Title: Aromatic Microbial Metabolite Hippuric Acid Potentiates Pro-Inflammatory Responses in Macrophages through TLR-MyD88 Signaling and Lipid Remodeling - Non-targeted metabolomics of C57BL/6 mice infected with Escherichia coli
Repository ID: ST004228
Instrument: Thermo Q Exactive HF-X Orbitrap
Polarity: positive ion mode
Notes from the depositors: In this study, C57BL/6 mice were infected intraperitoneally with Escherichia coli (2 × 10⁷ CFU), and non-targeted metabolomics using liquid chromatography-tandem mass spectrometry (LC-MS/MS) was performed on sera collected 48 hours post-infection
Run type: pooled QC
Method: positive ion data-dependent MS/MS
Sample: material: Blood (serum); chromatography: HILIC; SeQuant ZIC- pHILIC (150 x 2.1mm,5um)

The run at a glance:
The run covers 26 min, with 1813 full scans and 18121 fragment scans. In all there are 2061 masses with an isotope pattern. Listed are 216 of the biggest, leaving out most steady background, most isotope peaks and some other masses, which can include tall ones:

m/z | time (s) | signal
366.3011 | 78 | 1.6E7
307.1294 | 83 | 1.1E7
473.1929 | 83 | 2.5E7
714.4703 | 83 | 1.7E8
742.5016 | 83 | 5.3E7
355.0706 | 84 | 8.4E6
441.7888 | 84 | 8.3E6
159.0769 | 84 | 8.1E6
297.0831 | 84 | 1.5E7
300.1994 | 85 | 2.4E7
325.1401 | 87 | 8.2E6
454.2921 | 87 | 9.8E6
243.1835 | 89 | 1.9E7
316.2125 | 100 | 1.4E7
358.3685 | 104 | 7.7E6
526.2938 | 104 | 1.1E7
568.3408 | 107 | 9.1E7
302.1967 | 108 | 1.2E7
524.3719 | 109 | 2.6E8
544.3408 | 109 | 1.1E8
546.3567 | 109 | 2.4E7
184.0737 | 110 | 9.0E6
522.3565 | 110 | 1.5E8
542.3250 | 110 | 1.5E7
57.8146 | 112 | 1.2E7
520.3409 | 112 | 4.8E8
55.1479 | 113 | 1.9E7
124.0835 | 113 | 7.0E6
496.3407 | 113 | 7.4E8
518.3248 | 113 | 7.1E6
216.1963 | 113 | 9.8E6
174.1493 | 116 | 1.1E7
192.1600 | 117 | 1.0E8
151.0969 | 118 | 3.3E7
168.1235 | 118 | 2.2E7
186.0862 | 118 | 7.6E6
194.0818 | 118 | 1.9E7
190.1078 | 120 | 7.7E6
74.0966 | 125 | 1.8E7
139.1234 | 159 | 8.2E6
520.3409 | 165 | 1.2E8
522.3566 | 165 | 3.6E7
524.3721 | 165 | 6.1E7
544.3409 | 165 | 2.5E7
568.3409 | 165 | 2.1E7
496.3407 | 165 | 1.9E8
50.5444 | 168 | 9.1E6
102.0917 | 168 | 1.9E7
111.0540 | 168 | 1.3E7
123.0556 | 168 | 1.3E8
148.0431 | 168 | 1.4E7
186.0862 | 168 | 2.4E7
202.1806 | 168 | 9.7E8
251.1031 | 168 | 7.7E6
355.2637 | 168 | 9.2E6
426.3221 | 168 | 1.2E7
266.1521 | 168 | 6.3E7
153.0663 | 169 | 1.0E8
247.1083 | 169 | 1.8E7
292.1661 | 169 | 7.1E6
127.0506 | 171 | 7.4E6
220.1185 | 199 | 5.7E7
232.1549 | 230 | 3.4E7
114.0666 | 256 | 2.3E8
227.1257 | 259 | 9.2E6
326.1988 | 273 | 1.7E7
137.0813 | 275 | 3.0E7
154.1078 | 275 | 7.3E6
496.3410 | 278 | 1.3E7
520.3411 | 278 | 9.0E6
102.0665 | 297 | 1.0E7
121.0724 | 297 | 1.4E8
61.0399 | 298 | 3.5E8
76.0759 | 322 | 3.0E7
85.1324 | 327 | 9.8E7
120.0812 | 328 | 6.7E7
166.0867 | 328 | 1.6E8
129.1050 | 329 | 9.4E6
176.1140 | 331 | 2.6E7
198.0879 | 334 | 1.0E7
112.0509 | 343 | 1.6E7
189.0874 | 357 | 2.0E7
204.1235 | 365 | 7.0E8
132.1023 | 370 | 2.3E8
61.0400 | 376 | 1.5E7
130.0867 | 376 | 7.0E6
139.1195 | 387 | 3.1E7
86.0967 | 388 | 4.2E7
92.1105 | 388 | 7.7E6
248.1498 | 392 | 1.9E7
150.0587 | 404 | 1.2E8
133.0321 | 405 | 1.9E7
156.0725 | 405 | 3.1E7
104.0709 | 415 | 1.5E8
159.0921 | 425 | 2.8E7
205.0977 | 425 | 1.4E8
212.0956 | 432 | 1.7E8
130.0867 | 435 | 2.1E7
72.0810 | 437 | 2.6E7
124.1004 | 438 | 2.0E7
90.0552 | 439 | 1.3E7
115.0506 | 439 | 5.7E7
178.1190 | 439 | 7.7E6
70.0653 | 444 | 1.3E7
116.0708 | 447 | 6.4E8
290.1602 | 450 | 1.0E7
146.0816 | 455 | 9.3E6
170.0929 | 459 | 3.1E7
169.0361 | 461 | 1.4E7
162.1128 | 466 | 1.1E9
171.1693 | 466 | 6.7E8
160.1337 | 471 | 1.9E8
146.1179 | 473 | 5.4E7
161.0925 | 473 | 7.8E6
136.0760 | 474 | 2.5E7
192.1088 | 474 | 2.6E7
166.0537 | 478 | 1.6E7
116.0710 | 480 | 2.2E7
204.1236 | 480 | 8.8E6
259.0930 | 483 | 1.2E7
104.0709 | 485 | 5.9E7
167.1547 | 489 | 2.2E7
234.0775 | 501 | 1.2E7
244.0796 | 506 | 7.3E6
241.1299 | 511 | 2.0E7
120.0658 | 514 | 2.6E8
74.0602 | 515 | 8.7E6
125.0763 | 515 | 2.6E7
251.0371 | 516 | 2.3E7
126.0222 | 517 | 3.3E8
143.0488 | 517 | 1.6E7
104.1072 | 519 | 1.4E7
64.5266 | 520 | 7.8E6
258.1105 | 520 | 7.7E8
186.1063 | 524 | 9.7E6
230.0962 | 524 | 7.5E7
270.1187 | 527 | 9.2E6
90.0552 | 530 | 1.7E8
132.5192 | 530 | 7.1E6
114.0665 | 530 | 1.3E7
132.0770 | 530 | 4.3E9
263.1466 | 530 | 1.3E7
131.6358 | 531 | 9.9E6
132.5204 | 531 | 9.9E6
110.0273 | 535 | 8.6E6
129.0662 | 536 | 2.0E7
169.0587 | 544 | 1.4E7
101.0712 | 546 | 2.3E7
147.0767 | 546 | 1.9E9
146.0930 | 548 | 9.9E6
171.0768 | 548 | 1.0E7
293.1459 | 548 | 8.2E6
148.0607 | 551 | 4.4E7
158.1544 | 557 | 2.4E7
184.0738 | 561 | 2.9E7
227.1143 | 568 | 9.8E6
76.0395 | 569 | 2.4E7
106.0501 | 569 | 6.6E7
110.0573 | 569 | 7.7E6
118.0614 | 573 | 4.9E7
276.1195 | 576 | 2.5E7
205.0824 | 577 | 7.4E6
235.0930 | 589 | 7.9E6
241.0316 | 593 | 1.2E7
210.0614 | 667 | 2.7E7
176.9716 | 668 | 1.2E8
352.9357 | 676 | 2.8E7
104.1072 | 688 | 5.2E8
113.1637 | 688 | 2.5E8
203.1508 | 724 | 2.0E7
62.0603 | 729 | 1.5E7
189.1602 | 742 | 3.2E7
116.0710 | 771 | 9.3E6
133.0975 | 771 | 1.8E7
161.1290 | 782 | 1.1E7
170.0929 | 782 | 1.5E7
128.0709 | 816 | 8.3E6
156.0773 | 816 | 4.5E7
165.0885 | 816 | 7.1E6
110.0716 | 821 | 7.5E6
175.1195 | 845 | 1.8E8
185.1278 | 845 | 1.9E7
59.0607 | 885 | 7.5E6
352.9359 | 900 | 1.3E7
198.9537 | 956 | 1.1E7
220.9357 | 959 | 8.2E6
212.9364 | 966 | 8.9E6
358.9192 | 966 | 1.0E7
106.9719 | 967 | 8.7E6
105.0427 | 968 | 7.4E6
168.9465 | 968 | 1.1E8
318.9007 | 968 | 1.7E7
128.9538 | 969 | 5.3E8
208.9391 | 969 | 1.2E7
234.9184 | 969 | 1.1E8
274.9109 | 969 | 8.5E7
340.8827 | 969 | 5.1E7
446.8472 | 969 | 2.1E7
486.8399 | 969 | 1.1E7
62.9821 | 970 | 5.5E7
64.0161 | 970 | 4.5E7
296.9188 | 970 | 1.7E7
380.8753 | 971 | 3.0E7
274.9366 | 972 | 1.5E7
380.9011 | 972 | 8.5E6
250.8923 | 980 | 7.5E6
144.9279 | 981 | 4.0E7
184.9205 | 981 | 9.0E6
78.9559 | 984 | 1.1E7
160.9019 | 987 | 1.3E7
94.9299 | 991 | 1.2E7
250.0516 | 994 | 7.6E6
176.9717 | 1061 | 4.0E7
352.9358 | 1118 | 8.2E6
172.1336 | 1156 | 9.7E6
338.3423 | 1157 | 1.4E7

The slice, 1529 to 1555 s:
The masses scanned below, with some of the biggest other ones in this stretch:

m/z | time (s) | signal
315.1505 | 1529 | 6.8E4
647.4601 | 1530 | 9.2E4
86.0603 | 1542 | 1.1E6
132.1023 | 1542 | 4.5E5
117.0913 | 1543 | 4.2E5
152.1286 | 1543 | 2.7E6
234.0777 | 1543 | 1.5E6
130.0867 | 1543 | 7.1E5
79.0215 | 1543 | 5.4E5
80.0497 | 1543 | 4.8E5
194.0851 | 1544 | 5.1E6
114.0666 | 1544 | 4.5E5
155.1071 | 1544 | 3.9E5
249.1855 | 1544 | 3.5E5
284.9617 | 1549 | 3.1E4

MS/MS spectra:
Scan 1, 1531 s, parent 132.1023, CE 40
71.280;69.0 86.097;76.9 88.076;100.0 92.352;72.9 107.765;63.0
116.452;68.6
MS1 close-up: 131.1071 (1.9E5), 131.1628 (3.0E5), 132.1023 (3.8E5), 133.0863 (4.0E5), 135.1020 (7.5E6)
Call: Composition C6H14NO2+; not identified further. This scan alone may not settle the call. Much of the strong signal is not assigned to this ion.

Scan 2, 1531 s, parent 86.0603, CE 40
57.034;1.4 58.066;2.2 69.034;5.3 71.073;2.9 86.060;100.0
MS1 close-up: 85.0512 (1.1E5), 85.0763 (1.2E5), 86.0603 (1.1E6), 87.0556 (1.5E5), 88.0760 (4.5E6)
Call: Composition C4H8NO+; not identified further. May be an in-source fragment. Estimated probability 1.00.
Assigned peaks: m/z 57.034 C3H5O+ | m/z 58.066 C3H8N+ | m/z 69.034 C4H5O+ | m/z 86.060 C4H8NO+ (precursor)

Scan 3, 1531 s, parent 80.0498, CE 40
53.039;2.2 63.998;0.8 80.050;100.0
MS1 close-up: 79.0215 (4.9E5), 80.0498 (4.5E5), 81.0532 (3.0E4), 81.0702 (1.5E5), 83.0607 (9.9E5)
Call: Composition C5H6N+; not identified further. Estimated probability 0.99.
Assigned peaks: m/z 53.039 C4H5+ | m/z 80.050 C5H6N+ (precursor)

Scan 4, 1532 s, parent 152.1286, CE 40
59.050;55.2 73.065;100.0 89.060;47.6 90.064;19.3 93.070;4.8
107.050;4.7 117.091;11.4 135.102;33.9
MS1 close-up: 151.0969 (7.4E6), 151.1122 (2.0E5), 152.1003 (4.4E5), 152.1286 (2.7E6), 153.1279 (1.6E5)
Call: Ion C6H18NO3+, likely [M+NH4]+ of C6H14O3; structure open. Estimated probability 0.96. Class: Organooxygen compounds.
Structure candidates for C6H14O3 [M+NH4]+, most likely first: 2-(2-Ethoxyethoxy)ethanol, CCOCCOCCO 0.60 | other 0.40
Assigned peaks: m/z 59.050 C3H7O+ | m/z 73.065 C4H9O+ | m/z 89.060 C4H9O2+ | m/z 117.091 C6H13O2+ | m/z 135.102 C6H15O3+

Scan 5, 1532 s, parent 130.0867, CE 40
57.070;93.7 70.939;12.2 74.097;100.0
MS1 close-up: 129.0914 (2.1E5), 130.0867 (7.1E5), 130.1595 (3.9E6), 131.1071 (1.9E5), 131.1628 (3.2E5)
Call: Composition C6H12NO2+; not identified further. Estimated probability 0.97.
Assigned peaks: m/z 57.070 C4H9+ | m/z 74.097 C4H12N+

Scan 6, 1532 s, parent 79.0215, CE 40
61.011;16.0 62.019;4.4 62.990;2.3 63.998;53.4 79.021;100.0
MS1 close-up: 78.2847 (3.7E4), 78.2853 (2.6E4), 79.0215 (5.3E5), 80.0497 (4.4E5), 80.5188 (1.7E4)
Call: Likely Dimethyl sulfoxide, C[S+](C)[O-] or a close isomer (C2H6OS, [M+H]+). Estimated probability 0.87.
Structure candidates for C2H6OS [M+H]+, most likely first: Dimethyl sulfoxide, C[S+](C)[O-] 0.45 | other 0.55
Assigned peaks: m/z 61.011 C2H5S+ | m/z 62.990 CH3OS+ | m/z 79.021 C2H7OS+ (precursor)

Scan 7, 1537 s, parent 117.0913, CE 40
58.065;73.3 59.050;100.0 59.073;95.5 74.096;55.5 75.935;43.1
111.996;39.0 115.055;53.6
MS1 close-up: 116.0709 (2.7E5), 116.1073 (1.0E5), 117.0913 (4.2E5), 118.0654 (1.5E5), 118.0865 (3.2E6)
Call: Best ion formula, uncertain: C6H13O2+. Much of the strong signal is not assigned to this ion.

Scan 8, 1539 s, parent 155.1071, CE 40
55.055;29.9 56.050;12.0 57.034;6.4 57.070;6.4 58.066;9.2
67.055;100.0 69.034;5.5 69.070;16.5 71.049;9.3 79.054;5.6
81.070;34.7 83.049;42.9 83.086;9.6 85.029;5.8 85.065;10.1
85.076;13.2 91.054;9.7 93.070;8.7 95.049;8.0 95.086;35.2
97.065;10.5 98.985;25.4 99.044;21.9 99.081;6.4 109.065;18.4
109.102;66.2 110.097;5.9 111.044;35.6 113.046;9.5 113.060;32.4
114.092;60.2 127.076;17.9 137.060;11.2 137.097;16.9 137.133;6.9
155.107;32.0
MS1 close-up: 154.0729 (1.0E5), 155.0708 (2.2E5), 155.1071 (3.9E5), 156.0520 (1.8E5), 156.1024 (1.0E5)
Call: Ion C9H15O2+, likely [M+H]+ of C9H14O2; structure open. Estimated probability 0.90. The spectrum may be mixed.
Assigned peaks: m/z 55.055 C4H7+ | m/z 57.034 C3H5O+ | m/z 57.070 C4H9+ | m/z 67.055 C5H7+ | m/z 69.034 C4H5O+ | m/z 69.070 C5H9+ | m/z 71.049 C4H7O+ | m/z 79.054 C6H7+ | m/z 81.070 C6H9+ | m/z 83.049 C5H7O+ | m/z 83.086 C6H11+ | m/z 85.029 C4H5O2+ | m/z 85.065 C5H9O+ | m/z 91.054 C7H7+ | m/z 93.070 C7H9+ | m/z 95.049 C6H7O+ | m/z 95.086 C7H11+ | m/z 97.065 C6H9O+ | m/z 99.044 C5H7O2+ | m/z 99.081 C6H11O+ | m/z 109.065 C7H9O+ | m/z 109.102 C8H13+ | m/z 111.044 C6H7O2+ | m/z 113.060 C6H9O2+ | m/z 127.076 C7H11O2+ | m/z 137.097 C9H13O+ | m/z 155.107 C9H15O2+ (precursor)

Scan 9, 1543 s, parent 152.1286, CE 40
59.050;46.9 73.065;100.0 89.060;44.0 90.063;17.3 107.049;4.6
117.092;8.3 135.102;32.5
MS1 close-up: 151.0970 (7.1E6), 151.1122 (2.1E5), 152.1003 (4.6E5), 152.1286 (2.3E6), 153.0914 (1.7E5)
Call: Ion C6H18NO3+, likely [M+NH4]+ of C6H14O3; structure open. Estimated probability 0.96.
Structure candidates for C6H14O3 [M+NH4]+, most likely first: 2-(2-Ethoxyethoxy)ethanol, CCOCCOCCO 0.60 | other 0.40
Assigned peaks: m/z 59.050 C3H7O+ | m/z 73.065 C4H9O+ | m/z 89.060 C4H9O2+ | m/z 117.092 C6H13O2+ | m/z 135.102 C6H15O3+

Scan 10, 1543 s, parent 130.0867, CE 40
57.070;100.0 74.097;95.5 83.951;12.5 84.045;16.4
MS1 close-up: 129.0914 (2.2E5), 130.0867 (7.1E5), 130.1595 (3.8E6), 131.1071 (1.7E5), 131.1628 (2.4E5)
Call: Ion C6H12NO2+, likely [M+H]+ of C6H11NO2; structure open. Estimated probability 0.95.
Structure candidates for C6H11NO2 [M+H]+, most likely first: Pipecolic acid, O=C(O)C1CCCCN1 0.38 | N-(2-methylpropyl)-2-oxoacetamide, CC(C)CNC(=O)C=O 0.04 | other 0.58
Assigned peaks: m/z 57.070 C4H9+ | m/z 74.097 C4H12N+ | m/z 84.045 C4H6NO+

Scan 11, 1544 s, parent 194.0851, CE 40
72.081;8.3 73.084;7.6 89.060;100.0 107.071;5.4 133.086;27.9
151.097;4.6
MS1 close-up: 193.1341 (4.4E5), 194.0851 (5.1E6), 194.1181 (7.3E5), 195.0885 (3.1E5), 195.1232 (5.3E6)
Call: Best ion formula, uncertain: C7H16NO3S+. Estimated probability 0.73.
Assigned peaks: m/z 72.081 C4H10N+ | m/z 89.060 C4H9O2+ | m/z 107.071 C4H11O3+ | m/z 133.086 C6H13O3+

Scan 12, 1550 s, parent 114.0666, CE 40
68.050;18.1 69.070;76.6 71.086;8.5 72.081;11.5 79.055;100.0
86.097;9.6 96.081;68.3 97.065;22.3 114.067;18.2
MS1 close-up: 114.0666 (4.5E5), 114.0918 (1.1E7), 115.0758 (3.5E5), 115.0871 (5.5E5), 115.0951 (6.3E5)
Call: Best ion formula, uncertain: C4H8N3O+. The spectrum may be mixed.

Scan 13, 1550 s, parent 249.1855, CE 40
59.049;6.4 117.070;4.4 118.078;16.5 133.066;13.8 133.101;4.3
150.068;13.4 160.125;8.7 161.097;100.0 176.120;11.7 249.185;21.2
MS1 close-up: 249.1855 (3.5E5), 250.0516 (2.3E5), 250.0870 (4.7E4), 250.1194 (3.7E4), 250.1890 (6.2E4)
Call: Composition C16H25O2+; not identified further. Estimated probability 0.98.
Assigned peaks: m/z 59.049 C3H7O+ | m/z 117.070 C9H9+ | m/z 118.078 C9H10+• | m/z 133.066 C9H9O+ | m/z 133.101 C10H13+ | m/z 150.068 C9H10O2+• | m/z 161.097 C11H13O+ | m/z 176.120 C12H16O+• | m/z 249.185 C16H25O2+ (precursor)

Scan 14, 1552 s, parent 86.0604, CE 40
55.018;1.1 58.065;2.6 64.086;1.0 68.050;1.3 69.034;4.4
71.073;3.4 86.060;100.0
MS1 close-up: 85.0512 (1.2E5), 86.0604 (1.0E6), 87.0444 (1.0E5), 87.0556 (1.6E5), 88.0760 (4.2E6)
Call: Ion C4H8NO+, likely [M+H]+ of C4H7NO; structure open. Estimated probability 0.98.
Assigned peaks: m/z 55.018 C3H3O+ | m/z 58.065 C3H8N+ | m/z 68.050 C4H6N+ | m/z 69.034 C4H5O+ | m/z 86.060 C4H8NO+ (precursor)

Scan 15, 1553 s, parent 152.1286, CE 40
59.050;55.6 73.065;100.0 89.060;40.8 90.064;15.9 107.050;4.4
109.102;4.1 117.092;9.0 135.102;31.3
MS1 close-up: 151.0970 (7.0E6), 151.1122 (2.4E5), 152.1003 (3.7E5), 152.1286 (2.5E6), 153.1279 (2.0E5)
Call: Ion C6H18NO3+, likely [M+NH4]+ of C6H14O3; structure open. Estimated probability 0.96.
Structure candidates for C6H14O3 [M+NH4]+, most likely first: 2-(2-Ethoxyethoxy)ethanol, CCOCCOCCO 0.60 | other 0.40
Assigned peaks: m/z 59.050 C3H7O+ | m/z 73.065 C4H9O+ | m/z 89.060 C4H9O2+ | m/z 117.092 C6H13O2+ | m/z 135.102 C6H15O3+

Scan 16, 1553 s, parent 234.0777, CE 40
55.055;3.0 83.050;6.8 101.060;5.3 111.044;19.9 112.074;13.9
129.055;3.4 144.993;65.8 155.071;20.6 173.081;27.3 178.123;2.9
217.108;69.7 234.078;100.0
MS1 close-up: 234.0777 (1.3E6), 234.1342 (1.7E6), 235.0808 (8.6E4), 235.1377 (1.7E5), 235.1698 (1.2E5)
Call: Ion C7H17NNaO4S+, likely [M+Na]+ of C7H17NO4S; structure open. The spectrum may be mixed.

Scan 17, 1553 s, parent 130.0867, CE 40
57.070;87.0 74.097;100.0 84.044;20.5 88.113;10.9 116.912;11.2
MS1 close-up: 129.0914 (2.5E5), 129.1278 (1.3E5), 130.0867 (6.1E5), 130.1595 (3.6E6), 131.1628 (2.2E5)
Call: Ion C6H12NO2+, likely [M+H]+ of C6H11NO2; structure open. Estimated probability 0.95.
Structure candidates for C6H11NO2 [M+H]+, most likely first: Pipecolic acid, O=C(O)C1CCCCN1 0.38 | N-(2-methylpropyl)-2-oxoacetamide, CC(C)CNC(=O)C=O 0.04 | other 0.58
Assigned peaks: m/z 57.070 C4H9+ | m/z 74.097 C4H12N+ | m/z 84.044 C4H6NO+

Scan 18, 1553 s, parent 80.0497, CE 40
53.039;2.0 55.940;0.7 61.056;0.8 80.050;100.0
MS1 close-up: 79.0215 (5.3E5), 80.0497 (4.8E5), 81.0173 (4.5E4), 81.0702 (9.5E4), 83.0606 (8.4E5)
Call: Composition C5H6N+; not identified further. Estimated probability 0.92.
Assigned peaks: m/z 53.039 C4H5+ | m/z 80.050 C5H6N+ (precursor)

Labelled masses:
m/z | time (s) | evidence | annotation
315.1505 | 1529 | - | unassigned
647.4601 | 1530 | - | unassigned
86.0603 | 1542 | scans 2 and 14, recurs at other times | probably C4H7NO [M+H]+ (perhaps background, or a peak's tail)
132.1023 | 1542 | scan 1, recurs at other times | probably C6H14NO2+ (the spectrum may be mixed) (perhaps background, or a peak's tail)
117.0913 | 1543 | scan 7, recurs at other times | tentatively C6H13O2+ (the spectrum may be mixed) (perhaps background, or a peak's tail)
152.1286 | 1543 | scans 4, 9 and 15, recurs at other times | probably C6H14O3 [M+NH4]+ (perhaps background, or a peak's tail)
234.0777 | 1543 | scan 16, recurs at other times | probably C7H17NO4S [M+Na]+ (the spectrum may be mixed) (perhaps background, or a peak's tail)
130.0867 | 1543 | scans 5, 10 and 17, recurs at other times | probably C6H11NO2 [M+H]+ (perhaps background, or a peak's tail)
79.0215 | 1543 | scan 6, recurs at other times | likely Dimethyl sulfoxide or an isomer, C2H6OS [M+H]+, usually a lab contaminant (perhaps background, or a peak's tail)
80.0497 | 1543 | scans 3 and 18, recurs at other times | C5H6N+ (perhaps background, or a peak's tail)
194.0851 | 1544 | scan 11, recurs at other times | tentatively C7H16NO3S+ (perhaps background, or a peak's tail)
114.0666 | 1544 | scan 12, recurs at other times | tentatively C4H8N3O+ (the spectrum may be mixed) (perhaps background, or a peak's tail)
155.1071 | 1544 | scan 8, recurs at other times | probably C9H14O2 [M+H]+ (the spectrum may be mixed) (perhaps background, or a peak's tail)
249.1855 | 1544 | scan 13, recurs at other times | C16H25O2+ (perhaps background, or a peak's tail)
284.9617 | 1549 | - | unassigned